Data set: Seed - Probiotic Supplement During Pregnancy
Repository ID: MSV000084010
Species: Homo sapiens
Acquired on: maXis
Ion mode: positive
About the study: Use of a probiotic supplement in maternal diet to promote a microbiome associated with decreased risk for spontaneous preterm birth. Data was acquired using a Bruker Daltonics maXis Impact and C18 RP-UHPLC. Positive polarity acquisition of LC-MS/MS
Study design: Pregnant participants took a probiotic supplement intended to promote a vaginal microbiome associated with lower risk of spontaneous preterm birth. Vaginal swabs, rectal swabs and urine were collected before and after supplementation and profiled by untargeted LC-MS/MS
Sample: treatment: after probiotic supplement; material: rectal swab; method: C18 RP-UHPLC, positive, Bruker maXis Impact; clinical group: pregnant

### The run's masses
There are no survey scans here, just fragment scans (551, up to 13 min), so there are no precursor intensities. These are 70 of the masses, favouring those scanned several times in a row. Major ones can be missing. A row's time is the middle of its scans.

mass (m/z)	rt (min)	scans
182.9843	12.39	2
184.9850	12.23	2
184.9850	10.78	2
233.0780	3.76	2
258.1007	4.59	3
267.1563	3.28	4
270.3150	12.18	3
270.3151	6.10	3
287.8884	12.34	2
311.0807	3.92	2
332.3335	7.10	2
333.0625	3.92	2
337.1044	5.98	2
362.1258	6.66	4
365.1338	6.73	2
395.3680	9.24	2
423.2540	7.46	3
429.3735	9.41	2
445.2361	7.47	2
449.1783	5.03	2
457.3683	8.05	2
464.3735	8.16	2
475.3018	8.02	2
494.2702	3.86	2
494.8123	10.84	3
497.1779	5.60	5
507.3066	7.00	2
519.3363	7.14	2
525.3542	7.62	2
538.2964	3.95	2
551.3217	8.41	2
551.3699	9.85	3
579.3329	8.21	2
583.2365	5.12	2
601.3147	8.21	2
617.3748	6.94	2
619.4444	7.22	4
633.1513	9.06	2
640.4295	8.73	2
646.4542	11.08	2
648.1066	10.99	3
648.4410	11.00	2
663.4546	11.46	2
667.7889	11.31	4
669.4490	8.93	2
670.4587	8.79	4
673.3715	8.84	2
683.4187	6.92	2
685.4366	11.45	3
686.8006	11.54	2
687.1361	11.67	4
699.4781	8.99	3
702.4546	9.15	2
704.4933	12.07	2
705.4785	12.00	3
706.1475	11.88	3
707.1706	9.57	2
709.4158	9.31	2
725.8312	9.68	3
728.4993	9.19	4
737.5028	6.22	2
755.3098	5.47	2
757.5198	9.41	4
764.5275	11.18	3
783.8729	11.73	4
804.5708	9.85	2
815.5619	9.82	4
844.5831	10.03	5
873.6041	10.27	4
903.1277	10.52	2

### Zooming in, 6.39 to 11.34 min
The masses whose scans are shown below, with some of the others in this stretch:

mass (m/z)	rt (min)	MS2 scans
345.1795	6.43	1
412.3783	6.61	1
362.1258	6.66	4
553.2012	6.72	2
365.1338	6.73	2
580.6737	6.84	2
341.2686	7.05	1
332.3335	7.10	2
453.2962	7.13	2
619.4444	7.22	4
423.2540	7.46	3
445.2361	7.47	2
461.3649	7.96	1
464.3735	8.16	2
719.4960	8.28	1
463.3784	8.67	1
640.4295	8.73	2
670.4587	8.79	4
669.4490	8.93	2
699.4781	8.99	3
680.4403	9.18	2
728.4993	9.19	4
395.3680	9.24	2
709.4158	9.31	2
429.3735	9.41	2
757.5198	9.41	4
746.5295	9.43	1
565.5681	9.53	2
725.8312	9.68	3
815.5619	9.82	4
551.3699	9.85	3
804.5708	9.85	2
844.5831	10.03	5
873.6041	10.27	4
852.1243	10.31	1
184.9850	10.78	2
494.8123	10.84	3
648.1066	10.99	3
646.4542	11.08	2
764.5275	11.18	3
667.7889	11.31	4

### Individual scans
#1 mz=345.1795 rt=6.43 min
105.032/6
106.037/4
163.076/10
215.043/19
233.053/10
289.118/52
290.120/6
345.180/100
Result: Ion C15H31NaO5P+, likely [M+Na]+ of C15H31O5P; structure open. Estimated probability 0.78. Likely class: Organic phosphonic acids and derivatives.
Chance of each structure for C15H31O5P [M+Na]+:
  butyl 3-dibutoxyphosphorylpropanoate, CCCCOC(=O)CCP(=O)(OCCCC)OCCCC, p=0.46
  butyl 2-dibutoxyphosphorylpropanoate, CCCCOC(=O)C(C)P(=O)(OCCCC)OCCCC, p=0.07
  other, p=0.47
Peaks:
  163.076 = C10H11O2+
  215.043 = C7H13NaO4P+
  233.053 = C7H15NaO5P+
  289.118 = C11H23NaO5P+ (loss of C4H8)
  345.180 = precursor

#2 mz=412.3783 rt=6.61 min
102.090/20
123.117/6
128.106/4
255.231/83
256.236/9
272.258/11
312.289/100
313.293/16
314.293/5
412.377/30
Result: Ion C25H50NO3+, likely [M+H]+ of C25H49NO3; structure open. This scan alone may not settle the call. Estimated probability 0.74.
Chance of each structure for C25H49NO3 [M+H]+:
  CCCCCCCCCCCCCC(=O)OCCN1C(C)(C)CC(O)CC1(C)C (in silico), p=0.16
  other, p=0.84
Peaks:
  123.117 = C9H15+
  128.106 = C7H14NO+
  255.231 = C16H31O2+
  272.258 = C16H34NO2+
  312.289 = C19H38NO2+
  412.377 = precursor

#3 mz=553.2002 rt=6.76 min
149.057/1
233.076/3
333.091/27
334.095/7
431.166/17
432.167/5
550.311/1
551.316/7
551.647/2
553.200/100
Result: Ion formula probably C28H34NaO10+. This scan alone may not settle the call.

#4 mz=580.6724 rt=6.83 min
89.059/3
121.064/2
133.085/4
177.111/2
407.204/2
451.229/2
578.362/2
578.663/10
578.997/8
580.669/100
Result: By mass alone: 89.059 C4H9O2+. Often a marker: 89.059 (polyethylene glycol unit); isomers are possible. No formula scored well. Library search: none.

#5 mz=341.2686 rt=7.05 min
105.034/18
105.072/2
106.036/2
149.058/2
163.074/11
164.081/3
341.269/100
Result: Tentative formulas, best first: C20H37O4+, score 0.60. The first would be C20H36O4 as [M+H]+. Under C20H37O4+: fragments: 163.074 C10H11O2+, 149.058 C9H9O2+, 105.034 C7H5O+. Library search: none.

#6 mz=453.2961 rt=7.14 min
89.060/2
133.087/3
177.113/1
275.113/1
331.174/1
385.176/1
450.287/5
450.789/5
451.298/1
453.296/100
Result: By mass alone: 89.060 C4H9O2+. Often a marker: 89.060 (polyethylene glycol unit); isomers are possible. No formula scored well. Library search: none.

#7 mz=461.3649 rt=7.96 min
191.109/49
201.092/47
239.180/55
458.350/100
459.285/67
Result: Ion formula probably C29H49O4+. This scan alone may not settle the call.

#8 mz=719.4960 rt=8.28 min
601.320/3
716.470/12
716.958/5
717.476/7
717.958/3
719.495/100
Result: Ion formula probably C36H72NaO12+.

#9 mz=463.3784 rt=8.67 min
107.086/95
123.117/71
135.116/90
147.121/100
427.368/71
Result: Ion formula probably C29H51O4+. Estimated probability 0.53.
Peaks:
  107.086 = C8H11+
  123.117 = C9H15+
  135.116 = C10H15+

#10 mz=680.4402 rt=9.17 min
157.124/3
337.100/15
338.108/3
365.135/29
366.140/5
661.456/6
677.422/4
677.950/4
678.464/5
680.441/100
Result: Tentative formulas, best first: C37H62NO10+, score 0.14. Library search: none.

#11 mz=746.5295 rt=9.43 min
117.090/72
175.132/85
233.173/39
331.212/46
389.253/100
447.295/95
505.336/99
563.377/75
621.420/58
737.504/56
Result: Tentative formulas, best first: C40H77NO9P+, score 0.09. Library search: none.

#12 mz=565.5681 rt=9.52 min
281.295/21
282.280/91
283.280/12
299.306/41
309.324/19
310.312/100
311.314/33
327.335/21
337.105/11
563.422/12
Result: [M+H]+ of C36H72N2O2; probably N-[2-(hexadecanoylamino)ethyl]octadecanamide, CCCCCCCCCCCCCCCCCC(=O)NCCNC(=O)CCCCCCCCCCCCCCC or a near isomer. Estimated probability 0.73.
Peaks:
  281.295 = C18H37N2+
  282.280 = C18H36NO+
  299.306 = C18H39N2O+
  309.324 = C20H41N2+
  310.312 = C20H40NO+
  327.335 = C20H43N2O+

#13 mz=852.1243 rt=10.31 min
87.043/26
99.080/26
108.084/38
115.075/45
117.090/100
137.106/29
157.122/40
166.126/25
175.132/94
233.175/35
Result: By mass alone: 87.043 C4H7O2+. No formula scored well. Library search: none.

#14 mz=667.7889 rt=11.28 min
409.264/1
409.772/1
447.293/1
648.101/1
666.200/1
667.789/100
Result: Reads as inorganic or metal-containing ion. This scan alone may not settle the call. Estimated probability 0.71.

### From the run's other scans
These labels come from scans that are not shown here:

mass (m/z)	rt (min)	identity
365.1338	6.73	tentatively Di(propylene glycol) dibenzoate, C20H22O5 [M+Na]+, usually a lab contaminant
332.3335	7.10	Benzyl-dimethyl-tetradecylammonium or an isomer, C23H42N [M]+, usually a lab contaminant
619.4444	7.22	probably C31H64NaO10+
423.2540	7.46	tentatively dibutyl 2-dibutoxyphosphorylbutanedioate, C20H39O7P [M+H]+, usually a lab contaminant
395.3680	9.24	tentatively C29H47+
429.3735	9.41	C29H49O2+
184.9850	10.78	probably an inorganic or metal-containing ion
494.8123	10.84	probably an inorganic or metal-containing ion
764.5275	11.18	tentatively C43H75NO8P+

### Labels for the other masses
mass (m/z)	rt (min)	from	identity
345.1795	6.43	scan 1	probably C15H31O5P [M+Na]+
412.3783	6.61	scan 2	probably C25H49NO3 [M+H]+
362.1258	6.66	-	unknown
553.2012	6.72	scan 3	tentatively C28H34NaO10+
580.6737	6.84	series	probably an ethoxylated polymer, one of a series 44.026 Da apart in neutral mass
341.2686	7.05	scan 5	unknown
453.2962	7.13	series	probably an ethoxylated polymer, one of a series 44.026 Da apart in neutral mass
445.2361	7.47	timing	probably [M+Na]+ of the molecule that gives 423.2540 (tentatively dibutyl 2-dibutoxyphosphorylbutanedioate), usually a lab contaminant
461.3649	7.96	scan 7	tentatively C29H49O4+
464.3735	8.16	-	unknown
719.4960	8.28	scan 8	tentatively C36H72NaO12+
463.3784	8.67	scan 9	tentatively C29H51O4+
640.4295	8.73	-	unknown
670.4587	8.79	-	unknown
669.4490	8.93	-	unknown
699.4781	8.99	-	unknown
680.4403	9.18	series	probably an ethoxylated polymer, one of a series 44.026 Da apart in neutral mass
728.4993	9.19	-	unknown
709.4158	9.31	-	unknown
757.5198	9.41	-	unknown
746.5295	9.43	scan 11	unknown
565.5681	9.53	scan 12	likely N-[2-(hexadecanoylamino)ethyl]octadecanamide or an isomer, C36H72N2O2 [M+H]+, usually a lab contaminant
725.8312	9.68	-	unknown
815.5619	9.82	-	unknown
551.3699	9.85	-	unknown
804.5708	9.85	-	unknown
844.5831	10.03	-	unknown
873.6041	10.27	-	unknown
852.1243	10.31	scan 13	unknown
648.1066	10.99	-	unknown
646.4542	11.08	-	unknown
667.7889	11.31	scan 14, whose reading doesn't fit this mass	unknown

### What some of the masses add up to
- At 7.46 min, 2 masses probably come from one molecule, tentatively dibutyl 2-dibutoxyphosphorylbutanedioate (C20H39O7P), usually a lab contaminant: 423.2540 [M+H]+ and 445.2361 [M+Na]+.